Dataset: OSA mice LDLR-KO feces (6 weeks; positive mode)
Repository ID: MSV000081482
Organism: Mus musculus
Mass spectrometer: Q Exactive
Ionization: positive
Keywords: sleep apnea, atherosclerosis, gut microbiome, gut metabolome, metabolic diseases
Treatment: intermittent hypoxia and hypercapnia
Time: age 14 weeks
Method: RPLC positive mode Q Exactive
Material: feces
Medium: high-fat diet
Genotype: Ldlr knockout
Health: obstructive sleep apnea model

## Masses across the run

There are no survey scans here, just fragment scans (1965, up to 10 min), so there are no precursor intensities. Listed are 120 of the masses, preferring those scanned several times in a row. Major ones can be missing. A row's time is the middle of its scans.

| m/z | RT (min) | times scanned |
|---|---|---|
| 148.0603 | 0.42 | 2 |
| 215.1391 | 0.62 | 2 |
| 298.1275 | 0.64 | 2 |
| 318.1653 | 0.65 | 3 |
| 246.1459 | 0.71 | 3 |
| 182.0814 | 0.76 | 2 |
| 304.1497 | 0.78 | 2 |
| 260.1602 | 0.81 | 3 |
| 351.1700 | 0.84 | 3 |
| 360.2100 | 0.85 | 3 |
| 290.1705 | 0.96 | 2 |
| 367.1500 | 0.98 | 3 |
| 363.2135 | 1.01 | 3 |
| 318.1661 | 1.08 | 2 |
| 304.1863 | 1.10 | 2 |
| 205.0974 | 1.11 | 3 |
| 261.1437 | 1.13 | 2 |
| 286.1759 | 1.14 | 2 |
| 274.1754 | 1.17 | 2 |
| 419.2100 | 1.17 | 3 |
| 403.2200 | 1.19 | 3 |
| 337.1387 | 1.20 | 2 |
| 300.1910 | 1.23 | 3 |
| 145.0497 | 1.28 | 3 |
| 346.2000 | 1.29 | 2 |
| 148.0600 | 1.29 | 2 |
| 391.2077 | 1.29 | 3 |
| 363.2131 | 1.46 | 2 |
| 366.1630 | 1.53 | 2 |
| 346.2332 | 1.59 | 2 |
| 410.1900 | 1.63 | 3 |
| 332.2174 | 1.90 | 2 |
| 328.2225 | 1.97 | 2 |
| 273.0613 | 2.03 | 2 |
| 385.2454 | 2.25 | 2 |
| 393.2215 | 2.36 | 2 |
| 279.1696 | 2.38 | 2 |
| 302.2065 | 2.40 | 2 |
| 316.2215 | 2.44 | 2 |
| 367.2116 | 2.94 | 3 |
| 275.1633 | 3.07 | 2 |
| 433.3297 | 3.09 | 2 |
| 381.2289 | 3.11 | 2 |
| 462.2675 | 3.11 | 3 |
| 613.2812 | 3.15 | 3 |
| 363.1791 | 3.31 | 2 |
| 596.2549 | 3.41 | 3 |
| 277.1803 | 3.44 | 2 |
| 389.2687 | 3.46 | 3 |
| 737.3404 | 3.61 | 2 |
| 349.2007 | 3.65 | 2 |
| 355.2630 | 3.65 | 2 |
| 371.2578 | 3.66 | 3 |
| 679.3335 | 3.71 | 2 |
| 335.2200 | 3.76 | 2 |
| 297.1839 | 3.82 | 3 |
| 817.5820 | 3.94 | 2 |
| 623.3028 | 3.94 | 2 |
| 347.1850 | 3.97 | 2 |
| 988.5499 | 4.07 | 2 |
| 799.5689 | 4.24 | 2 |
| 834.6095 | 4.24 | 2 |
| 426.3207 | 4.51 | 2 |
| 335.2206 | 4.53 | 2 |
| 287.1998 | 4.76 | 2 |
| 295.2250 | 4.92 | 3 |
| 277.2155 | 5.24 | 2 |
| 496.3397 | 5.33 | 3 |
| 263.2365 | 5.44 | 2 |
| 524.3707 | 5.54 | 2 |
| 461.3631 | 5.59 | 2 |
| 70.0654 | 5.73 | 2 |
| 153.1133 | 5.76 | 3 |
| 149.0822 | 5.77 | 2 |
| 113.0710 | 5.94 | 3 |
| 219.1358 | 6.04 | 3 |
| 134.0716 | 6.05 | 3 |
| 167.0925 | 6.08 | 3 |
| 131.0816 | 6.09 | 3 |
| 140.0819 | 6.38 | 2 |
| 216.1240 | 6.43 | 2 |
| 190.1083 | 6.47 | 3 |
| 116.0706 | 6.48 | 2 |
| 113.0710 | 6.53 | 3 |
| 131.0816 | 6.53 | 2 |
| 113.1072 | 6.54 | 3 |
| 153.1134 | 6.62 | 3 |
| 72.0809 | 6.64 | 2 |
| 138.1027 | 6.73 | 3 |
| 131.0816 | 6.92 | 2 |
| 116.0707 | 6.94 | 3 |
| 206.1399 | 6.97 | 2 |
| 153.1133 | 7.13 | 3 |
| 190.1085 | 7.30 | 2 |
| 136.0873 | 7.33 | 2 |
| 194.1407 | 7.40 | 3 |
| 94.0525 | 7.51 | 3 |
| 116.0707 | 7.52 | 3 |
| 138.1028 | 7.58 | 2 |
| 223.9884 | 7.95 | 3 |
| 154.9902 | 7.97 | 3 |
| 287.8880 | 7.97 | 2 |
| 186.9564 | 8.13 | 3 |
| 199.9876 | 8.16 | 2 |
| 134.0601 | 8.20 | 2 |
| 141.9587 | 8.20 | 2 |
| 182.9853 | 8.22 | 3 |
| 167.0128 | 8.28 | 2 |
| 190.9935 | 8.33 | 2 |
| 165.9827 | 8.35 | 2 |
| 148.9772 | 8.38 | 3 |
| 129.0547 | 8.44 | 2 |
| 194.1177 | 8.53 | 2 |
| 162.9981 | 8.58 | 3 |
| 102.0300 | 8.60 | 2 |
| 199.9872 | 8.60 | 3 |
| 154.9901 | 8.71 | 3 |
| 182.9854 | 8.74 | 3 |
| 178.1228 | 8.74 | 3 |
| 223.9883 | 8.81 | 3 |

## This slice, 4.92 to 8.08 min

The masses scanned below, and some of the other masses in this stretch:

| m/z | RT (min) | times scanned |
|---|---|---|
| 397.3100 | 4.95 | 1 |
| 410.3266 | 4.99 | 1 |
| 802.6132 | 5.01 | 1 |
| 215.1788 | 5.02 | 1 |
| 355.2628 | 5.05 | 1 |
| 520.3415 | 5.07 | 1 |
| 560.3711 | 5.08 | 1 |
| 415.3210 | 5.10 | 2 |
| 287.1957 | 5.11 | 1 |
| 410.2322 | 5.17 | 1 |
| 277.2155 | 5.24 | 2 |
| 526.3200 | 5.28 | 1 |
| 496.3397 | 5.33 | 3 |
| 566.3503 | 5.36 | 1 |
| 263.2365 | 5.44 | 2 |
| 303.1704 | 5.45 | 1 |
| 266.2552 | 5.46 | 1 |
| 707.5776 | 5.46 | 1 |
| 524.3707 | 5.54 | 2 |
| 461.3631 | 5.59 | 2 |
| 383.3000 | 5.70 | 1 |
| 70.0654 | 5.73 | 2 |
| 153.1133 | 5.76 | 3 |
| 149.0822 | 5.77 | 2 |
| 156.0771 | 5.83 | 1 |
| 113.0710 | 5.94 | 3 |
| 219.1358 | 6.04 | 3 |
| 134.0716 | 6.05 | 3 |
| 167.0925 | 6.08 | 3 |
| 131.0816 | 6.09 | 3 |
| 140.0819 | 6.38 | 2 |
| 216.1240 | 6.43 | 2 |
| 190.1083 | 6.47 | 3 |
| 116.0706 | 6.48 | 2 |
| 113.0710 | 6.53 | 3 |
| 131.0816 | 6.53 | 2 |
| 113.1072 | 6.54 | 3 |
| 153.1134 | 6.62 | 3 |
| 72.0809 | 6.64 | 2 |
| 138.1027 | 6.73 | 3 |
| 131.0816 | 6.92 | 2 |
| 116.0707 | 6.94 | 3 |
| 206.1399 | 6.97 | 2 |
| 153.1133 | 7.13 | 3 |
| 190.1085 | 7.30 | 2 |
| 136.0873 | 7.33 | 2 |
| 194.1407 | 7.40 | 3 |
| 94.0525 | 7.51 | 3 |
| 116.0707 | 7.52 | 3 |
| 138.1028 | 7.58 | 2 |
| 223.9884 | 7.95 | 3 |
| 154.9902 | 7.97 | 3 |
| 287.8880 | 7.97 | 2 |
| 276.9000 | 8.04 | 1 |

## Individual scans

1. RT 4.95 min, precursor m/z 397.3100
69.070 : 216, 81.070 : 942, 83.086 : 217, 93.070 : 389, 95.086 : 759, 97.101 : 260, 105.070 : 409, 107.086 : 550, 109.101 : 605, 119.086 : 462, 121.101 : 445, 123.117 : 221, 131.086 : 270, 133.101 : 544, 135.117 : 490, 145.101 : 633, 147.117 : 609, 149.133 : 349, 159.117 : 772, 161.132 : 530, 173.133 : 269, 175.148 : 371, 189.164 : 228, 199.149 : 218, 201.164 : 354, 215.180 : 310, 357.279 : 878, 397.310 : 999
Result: Ion formula C27H41O2+; adduct and structure open. Confidence 1.00. Class: Steroids and steroid derivatives.
Candidates, with the chance of each: 3beta,7alpha-Dihydroxy-5-cholestenoate, CC(CCCC(C)C1CCC2C3C(O)C=C4CC(O)CCC4(C)C3CCC12C)C(=O)O as [M+H-2H2O]+ (22%); CC(CCCC(C)C1CCC2C3C=CC4=CC(O)CCC4(C)C3CCC12C)C(=O)O as [M+H-H2O]+ (4%); 3beta,4beta-dihydroxycholest-5-en-26-oate, CC(CCCC(C)C1CCC2C3CC=C4C(O)C(O)CCC4(C)C3CCC12C)C(=O)O as [M+H-2H2O]+ (4%); other (70%)
Peaks: 397.310 = C27H41O2+ (precursor); 357.279 = C24H37O2+ loss of C3H4; 215.180 = C16H23+; 201.164 = C15H21+; 199.149 = C15H19+; 189.164 = C14H21+; 175.148 = C13H19+; 173.133 = C13H17+; 161.132 = C12H17+; 159.117 = C12H15+; 149.133 = C11H17+; 147.117 = C11H15+; 145.101 = C11H13+; 135.117 = C10H15+; 133.101 = C10H13+; 131.086 = C10H11+; 123.117 = C9H15+; 121.101 = C9H13+; 119.086 = C9H11+; 109.101 = C8H13+; 107.086 = C8H11+; 105.070 = C8H9+; 97.101 = C7H13+; 95.086 = C7H11+; 93.070 = C7H9+; 83.086 = C6H11+; 81.070 = C6H9+; 69.070 = C5H9+

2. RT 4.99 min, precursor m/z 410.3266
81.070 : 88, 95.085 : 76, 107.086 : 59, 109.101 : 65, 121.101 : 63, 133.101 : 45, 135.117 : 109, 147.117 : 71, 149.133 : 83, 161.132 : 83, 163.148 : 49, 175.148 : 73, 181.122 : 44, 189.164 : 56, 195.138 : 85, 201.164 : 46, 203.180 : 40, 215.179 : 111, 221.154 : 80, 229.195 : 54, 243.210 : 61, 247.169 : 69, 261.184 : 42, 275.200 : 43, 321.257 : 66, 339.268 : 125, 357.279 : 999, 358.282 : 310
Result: [M+NH4]+, C24H40O4, CC(CCC(=O)O)C1CCC2C3CCC4CC(O)CCC4(C)C3CC(O)C12C, Deoxycholic acid [level 2] Could also be ChenoDeoxyCholic acid (CC(CCC(=O)O)C1CCC2C3C(O)CC4CC(O)CCC4(C)C3CCC12C). Compound class: Lipids and lipid-like molecules > Steroids and steroid derivatives.
Peaks: 357.279 = C24H37O2+ loss of 2 H2O + NH3; 339.268 = C24H35O+; 321.257 = C24H33+; 221.154 = C14H21O2+; 215.179 = C16H23+; 201.164 = C15H21+; 195.138 = C12H19O2+; 189.164 = C14H21+; 181.122 = C11H17O2+; 175.148 = C13H19+; 163.148 = C12H19+; 161.132 = C12H17+; 149.133 = C11H17+; 147.117 = C11H15+; 135.117 = C10H15+; 133.101 = C10H13+; 121.101 = C9H13+; 109.101 = C8H13+; 107.086 = C8H11+; 95.085 = C7H11+; 81.070 = C6H9+

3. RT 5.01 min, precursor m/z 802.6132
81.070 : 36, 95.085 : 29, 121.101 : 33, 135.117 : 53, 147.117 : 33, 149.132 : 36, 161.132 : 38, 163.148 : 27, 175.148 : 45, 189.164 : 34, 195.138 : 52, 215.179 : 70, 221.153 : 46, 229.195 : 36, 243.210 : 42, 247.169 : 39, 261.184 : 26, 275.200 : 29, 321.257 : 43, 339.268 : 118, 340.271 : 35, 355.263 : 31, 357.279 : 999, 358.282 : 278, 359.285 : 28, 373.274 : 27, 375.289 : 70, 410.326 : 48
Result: Elutes with scan 2, and together they fit one molecule, C24H40O4, as [M+NH4]+ there and [2M+NH4]+ here. The ion is then C48H84NO8+.
Peaks: 410.326 = C24H44NO4+; 375.289 = C24H39O3+; 357.279 = C24H37O2+; 339.268 = C24H35O+; 321.257 = C24H33+; 243.210 = C18H27+; 221.153 = C14H21O2+; 215.179 = C16H23+; 195.138 = C12H19O2+; 175.148 = C13H19+; 135.117 = C10H15+

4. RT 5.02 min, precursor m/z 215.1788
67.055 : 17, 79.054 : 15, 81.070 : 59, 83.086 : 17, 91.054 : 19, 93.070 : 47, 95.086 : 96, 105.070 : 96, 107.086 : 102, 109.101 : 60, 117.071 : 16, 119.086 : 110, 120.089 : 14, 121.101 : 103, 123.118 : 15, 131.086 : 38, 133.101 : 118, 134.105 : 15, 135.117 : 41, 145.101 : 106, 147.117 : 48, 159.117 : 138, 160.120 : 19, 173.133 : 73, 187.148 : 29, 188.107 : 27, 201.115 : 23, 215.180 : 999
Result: Ion formula C16H23+; adduct and structure open. May be an in-source fragment. Confidence 1.00.
Peaks: 215.180 = C16H23+ (precursor); 187.148 = C14H19+ loss of C2H4; 173.133 = C13H17+ loss of C3H6; 159.117 = C12H15+ loss of C4H8; 147.117 = C11H15+ loss of C5H8; 145.101 = C11H13+ loss of C5H10; 135.117 = C10H15+ loss of C6H8; 133.101 = C10H13+ loss of C6H10; 131.086 = C10H11+ loss of C6H12; 121.101 = C9H13+ loss of C7H10; 119.086 = C9H11+ loss of C7H12; 109.101 = C8H13+; 107.086 = C8H11+; 105.070 = C8H9+; 95.086 = C7H11+; 93.070 = C7H9+; 91.054 = C7H7+; 83.086 = C6H11+; 81.070 = C6H9+; 79.054 = C6H7+; 67.055 = C5H7+

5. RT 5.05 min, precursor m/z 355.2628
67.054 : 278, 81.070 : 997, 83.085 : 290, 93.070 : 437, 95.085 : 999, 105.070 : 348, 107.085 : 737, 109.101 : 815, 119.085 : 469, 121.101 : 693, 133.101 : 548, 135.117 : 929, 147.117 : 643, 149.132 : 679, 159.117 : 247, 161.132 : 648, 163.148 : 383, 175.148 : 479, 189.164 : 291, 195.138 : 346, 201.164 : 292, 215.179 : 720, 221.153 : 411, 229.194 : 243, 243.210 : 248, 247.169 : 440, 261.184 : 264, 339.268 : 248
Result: Ion formula C24H35O2+; adduct and structure open. Confidence 1.00. Class: Steroids and steroid derivatives.
Peaks: 261.184 = C17H25O2+ loss of C7H10; 247.169 = C16H23O2+; 243.210 = C18H27+; 229.194 = C17H25+; 221.153 = C14H21O2+; 215.179 = C16H23+; 201.164 = C15H21+; 195.138 = C12H19O2+; 189.164 = C14H21+; 175.148 = C13H19+; 163.148 = C12H19+; 161.132 = C12H17+; 159.117 = C12H15+; 149.132 = C11H17+; 147.117 = C11H15+; 135.117 = C10H15+; 133.101 = C10H13+; 121.101 = C9H13+; 119.085 = C9H11+; 109.101 = C8H13+; 107.085 = C8H11+; 105.070 = C8H9+; 95.085 = C7H11+; 93.070 = C7H9+; 83.085 = C6H11+; 81.070 = C6H9+; 67.054 = C5H7+

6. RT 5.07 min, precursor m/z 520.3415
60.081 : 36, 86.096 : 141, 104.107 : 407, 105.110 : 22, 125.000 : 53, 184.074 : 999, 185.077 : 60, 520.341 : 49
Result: Fragments are those of a lysophosphatidylcholine. Mass fits LPC 18:2, C26H50NO7P, as [M+H]+.
Peaks: 520.341 = C26H51NO7P+ (precursor); 184.074 = C5H15NO4P+; 125.000 = C2H6O4P+; 104.107 = C5H14NO+; 86.096 = C5H12N+

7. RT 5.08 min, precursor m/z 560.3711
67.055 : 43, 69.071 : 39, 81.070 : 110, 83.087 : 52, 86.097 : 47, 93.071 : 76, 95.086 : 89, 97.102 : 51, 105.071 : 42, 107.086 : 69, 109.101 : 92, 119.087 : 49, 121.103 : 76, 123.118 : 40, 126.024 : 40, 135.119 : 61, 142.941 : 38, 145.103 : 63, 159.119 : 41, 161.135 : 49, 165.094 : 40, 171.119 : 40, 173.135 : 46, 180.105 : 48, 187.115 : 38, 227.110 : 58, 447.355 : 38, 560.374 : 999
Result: Low-mass fragments fit 109.101 C8H13+, 107.086 C8H11+, 105.071 C8H9+, 97.102 C7H13+, 95.086 C7H11+, 93.071 C7H9+, 86.097 C5H12N+, 83.087 C6H11+, 81.070 C6H9+, 69.071 C5H9+, 67.055 C5H7+.

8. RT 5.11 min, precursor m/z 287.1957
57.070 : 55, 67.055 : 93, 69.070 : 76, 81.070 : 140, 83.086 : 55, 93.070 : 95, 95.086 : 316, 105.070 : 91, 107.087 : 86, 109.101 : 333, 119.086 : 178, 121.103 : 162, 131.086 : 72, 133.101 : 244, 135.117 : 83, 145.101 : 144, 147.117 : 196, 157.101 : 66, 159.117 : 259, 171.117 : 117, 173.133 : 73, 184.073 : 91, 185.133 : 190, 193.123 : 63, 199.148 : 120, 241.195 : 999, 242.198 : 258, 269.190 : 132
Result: Low-mass fragments fit 135.117 C10H15+, 109.101 C8H13+, 107.087 C8H11+, 95.086 C7H11+, 93.070 C7H9+, 83.086 C6H11+, 81.070 C6H9+, 69.070 C5H9+, 67.055 C5H7+, 57.070 C4H9+.

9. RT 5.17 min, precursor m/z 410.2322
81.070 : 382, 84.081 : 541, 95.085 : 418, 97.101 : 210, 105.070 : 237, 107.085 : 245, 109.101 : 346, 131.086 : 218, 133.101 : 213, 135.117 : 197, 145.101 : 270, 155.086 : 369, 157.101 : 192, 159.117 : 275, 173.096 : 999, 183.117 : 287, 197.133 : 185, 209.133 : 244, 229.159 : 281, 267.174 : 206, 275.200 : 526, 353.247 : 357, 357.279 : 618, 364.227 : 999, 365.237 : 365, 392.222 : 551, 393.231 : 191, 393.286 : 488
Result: Mass differences fit H2O to 392.222, CH2O2 to 364.227. Low-mass fragments fit 159.117 C12H15+, 157.101 C12H13+, 155.086 C12H11+, 145.101 C11H13+, 135.117 C10H15+, 133.101 C10H13+, 131.086 C10H11+, 109.101 C8H13+, 107.085 C8H11+, 105.070 C8H9+, 97.101 C7H13+, 95.085 C7H11+, 84.081 C5H10N+, 81.070 C6H9+. Possible markers: 84.081 (lysine or pipecolate immonium).

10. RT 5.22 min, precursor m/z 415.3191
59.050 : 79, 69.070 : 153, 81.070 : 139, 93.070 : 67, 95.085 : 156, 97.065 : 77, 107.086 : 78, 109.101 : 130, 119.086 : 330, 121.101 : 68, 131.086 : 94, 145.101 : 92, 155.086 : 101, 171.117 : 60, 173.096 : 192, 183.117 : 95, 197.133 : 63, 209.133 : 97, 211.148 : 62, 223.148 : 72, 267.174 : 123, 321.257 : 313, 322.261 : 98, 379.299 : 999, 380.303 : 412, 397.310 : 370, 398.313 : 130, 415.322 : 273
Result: Tentative composition C27H43O3+. Confidence 0.89.
Candidates for C27H42O3 [M+H]+, with the chance of each: CC(C=CCC(C)(C)O)C1CCC2C3=CC=C4CC(O)CC(O)C4(C)C3CCC21C (7%); CC(C=CCC(C)(C)O)C1CCC2C3C(=O)C=C4CC(O)CCC4(C)C3CCC12C (4%); CC1=C(C=CC2=CCCC3(C)C2CCC3C(C)CCCC(C)(C)O)CC(O)CC1=O (4%); other (85%)
Peaks: 415.322 = C27H43O3+ (precursor); 397.310 = C27H41O2+ loss of H2O; 379.299 = C27H39O+ loss of 2 H2O; 321.257 = C24H33+; 223.148 = C17H19+; 211.148 = C16H19+; 209.133 = C16H17+; 197.133 = C15H17+; 183.117 = C14H15+; 173.096 = C12H13O+; 171.117 = C13H15+; 155.086 = C12H11+; 145.101 = C11H13+; 131.086 = C10H11+; 121.101 = C9H13+; 119.086 = C9H11+; 109.101 = C8H13+; 107.086 = C8H11+; 97.065 = C6H9O+; 95.085 = C7H11+; 93.070 = C7H9+; 81.070 = C6H9+; 69.070 = C5H9+; 59.050 = C3H7O+

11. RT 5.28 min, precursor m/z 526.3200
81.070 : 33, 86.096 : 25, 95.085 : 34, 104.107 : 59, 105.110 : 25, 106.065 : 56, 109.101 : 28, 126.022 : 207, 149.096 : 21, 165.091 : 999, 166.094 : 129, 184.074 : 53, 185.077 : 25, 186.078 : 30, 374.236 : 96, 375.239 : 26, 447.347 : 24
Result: Likely formula C28H47NO6S ([M+H]+, ion C28H48NO6S+). Confidence 0.86. Class: Prenol lipids.
Candidates for C28H47NO6S [M+H]+, with the chance of each: Cc1c(C)c2c(c(C)c1O)CCC(C)(CCCC(C)CCCC(C)CCC(=O)NCCS(=O)(=O)O)O2 (in silico) (15%); other (85%)
Peaks: 374.236 = C19H36NO4S+; 165.091 = C10H13O2+; 126.022 = C2H8NO3S+; 106.065 = C7H8N+; 104.107 = C5H14NO+

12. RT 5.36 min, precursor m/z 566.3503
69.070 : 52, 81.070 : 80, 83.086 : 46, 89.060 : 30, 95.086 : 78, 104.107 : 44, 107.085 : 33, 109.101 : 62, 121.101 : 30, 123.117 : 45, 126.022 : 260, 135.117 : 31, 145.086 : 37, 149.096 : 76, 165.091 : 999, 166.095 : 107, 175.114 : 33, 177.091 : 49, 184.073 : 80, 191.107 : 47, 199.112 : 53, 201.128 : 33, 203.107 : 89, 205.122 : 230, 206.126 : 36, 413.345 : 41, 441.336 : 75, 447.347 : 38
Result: Low-mass fragments fit 109.101 C8H13+, 95.086 C7H11+, 81.070 C6H9+, 69.070 C5H9+. Tentative formulas, best first: C31H52NO6S+ 0.32.

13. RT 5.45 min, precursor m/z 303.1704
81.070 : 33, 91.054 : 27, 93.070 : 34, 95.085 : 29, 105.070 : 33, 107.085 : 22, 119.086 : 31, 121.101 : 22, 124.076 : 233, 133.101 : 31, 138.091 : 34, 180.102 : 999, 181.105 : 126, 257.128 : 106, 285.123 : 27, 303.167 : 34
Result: Tentative composition C17H23N2O3+. Confidence 0.53.
Peaks: 303.167 = C17H23N2O3+ (precursor); 257.128 = C15H17N2O2+ loss of C2H6O; 180.102 = C10H14NO2+; 124.076 = C7H10NO+

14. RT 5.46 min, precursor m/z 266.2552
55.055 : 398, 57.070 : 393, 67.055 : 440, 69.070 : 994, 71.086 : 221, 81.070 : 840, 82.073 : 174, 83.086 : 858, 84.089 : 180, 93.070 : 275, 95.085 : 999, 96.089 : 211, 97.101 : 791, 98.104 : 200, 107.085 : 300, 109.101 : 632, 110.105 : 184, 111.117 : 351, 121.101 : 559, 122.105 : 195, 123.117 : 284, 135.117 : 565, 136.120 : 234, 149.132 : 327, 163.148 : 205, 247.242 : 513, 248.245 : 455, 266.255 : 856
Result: Likely the lipid FA 18:1 (C18H34O2, [M+H-H2O]+). What was isolated is the M+1 isotope of that ion. Confidence 0.82.

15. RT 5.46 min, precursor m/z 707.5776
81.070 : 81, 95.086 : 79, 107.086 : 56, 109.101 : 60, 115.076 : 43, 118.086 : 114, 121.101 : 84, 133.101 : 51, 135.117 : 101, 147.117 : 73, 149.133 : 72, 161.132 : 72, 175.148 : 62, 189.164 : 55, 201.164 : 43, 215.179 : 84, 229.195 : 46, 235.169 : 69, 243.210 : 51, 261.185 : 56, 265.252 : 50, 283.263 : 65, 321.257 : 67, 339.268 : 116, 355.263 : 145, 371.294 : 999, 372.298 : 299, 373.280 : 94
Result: Low-mass fragments fit 161.132 C12H17+, 149.133 C11H17+, 147.117 C11H15+, 135.117 C10H15+, 133.101 C10H13+, 121.101 C9H13+, 118.086 C5H12NO2+, 109.101 C8H13+, 107.086 C8H11+, 95.086 C7H11+, 81.070 C6H9+. Tentative formulas, best first: C38H79N2O9+ 0.12.

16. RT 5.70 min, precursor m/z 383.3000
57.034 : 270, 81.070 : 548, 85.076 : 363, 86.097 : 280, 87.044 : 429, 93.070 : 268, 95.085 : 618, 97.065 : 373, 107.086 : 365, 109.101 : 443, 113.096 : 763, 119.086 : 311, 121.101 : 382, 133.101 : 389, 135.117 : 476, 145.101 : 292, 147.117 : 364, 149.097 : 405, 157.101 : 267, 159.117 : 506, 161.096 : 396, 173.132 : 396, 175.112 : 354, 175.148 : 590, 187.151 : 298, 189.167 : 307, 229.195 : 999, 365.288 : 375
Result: Mass differences fit H2O to 365.288. Tentative formulas, best first: C20H39N4O3+ 0.69. If right, neutral C20H38N4O3, [M+H]+. Under C20H39N4O3+: assigned product ions: 229.195 C17H25+, 175.148 C13H19+, 175.112 C12H15O+, 173.132 C13H17+, 161.096 C11H13O+, 159.117 C12H15+, 157.101 C12H13+, 149.097 C10H13O+, 147.117 C11H15+, 145.101 C11H13+, 135.117 C10H15+, 133.101 C10H13+, 121.101 C9H13+, 119.086 C9H11+, 113.096 C7H13O+, 109.101 C8H13+, 107.086 C8H11+, 97.065 C6H9O+, 95.085 C7H11+, 93.070 C7H9+, 87.044 C4H7O2+, 86.097 C5H12N+, 85.076 C4H9N2+, 81.070 C6H9+, 57.034 C3H5O+.

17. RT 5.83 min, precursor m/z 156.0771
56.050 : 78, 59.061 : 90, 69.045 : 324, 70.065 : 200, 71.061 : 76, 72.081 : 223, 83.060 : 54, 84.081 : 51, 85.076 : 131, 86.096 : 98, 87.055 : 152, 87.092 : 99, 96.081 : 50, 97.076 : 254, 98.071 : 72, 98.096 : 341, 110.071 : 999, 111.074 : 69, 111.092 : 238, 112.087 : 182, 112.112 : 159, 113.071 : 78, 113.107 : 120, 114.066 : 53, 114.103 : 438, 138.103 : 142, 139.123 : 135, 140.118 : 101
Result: Tentatively histidine, NC(Cc1c[nH]cn1)C(=O)O (C6H9N3O2, [M+H]+). Confidence 0.63.
Candidates for C6H9N3O2 [M+H]+, with the chance of each: histidine, NC(Cc1c[nH]cn1)C(=O)O (63%); other (37%)
Peaks: 114.066 = C4H8N3O+ loss of C2H2O; 113.071 = C5H9N2O+ loss of HNCO; 112.087 = C5H10N3+ loss of CO2; 110.071 = C5H8N3+ loss of CH2O2; 98.071 = C4H8N3+ loss of C2H2O2; 97.076 = C5H9N2+ loss of CHNO2; 87.055 = C3H7N2O+ loss of C3H3NO; 85.076 = C4H9N2+ loss of C2HNO2; 84.081 = C5H10N+ loss of CN2O2; 83.060 = C4H7N2+ loss of C2H3NO2; 72.081 = C4H10N+ loss of C2N2O2; 71.061 = C3H7N2+ loss of C3H3NO2; 70.065 = C4H8N+ loss of C2H2N2O2; 69.045 = C3H5N2+ loss of C3H5NO2; 59.061 = C2H7N2+ loss of C4H3NO2; 56.050 = C3H6N+

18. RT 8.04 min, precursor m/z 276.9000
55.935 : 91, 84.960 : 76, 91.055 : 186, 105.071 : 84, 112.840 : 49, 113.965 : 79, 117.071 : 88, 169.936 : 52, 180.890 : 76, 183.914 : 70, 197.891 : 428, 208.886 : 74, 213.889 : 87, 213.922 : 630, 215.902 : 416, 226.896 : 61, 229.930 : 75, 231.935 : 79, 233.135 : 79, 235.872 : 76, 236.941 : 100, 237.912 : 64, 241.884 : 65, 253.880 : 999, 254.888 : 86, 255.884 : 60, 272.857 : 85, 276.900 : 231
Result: Likely inorganic or metal-containing ion. Confidence 0.80.

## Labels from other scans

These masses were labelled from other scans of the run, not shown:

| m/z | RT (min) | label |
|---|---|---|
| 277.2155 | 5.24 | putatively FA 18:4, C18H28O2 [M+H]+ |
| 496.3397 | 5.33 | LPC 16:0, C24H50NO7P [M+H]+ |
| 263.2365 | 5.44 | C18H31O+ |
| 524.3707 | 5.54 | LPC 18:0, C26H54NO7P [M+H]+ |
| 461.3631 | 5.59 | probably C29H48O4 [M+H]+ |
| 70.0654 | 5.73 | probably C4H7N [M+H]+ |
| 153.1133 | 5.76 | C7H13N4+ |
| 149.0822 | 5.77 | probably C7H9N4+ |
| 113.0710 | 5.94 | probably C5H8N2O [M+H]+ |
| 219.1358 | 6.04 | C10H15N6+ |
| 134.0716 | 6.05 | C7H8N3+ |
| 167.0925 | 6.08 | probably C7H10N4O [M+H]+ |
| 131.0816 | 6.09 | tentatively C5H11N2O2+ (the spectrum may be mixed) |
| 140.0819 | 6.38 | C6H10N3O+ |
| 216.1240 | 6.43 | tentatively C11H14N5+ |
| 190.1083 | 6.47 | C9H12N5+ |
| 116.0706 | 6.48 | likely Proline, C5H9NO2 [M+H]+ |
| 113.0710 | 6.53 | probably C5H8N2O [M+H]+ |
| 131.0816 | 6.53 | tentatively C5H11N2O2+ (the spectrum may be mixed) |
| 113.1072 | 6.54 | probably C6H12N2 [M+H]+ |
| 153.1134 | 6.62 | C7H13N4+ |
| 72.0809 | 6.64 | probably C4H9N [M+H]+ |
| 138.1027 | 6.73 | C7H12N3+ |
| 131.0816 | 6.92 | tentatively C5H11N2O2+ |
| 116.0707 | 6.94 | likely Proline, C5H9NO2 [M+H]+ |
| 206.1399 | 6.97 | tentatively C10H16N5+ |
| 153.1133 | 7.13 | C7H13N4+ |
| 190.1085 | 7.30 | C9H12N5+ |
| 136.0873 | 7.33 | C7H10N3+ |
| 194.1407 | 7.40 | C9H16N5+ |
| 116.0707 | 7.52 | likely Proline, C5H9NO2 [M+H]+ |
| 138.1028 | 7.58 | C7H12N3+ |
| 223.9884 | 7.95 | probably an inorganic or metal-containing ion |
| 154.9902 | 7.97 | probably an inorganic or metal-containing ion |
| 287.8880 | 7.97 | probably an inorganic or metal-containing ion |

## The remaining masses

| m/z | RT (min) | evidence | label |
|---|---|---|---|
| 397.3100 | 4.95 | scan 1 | C27H41O2+ |
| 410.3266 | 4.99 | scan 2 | putatively Deoxycholic acid or an isomer, C24H40O4 [M+NH4]+ |
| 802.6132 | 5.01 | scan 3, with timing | probably [2M+NH4]+ of the molecule that gives 410.3266 (putatively Deoxycholic acid or an isomer) |
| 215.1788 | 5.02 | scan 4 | C16H23+ |
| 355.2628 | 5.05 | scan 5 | C24H35O2+ |
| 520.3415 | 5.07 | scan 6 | LPC 18:2, C26H50NO7P [M+H]+ |
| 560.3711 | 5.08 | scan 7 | not assigned |
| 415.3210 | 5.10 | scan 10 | tentatively C27H43O3+ |
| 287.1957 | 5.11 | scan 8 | not assigned |
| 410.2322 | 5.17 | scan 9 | not assigned |
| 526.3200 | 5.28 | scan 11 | probably C28H47NO6S [M+H]+ |
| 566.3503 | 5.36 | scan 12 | not assigned |
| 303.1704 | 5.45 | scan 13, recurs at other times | tentatively C17H23N2O3+ (perhaps background, or a peak's tail) |
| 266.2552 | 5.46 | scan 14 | perhaps an isotope peak of C18H33O+ |
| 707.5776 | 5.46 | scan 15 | not assigned |
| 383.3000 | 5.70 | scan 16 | not assigned |
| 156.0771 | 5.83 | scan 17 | tentatively histidine, C6H9N3O2 [M+H]+ |
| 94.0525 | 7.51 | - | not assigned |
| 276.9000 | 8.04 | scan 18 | probably an inorganic or metal-containing ion |

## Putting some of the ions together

- At 4.99 min, 2 masses probably come from one molecule, putatively Deoxycholic acid or an isomer (C24H40O4): 410.3266 [M+NH4]+ and 802.6132 [2M+NH4]+.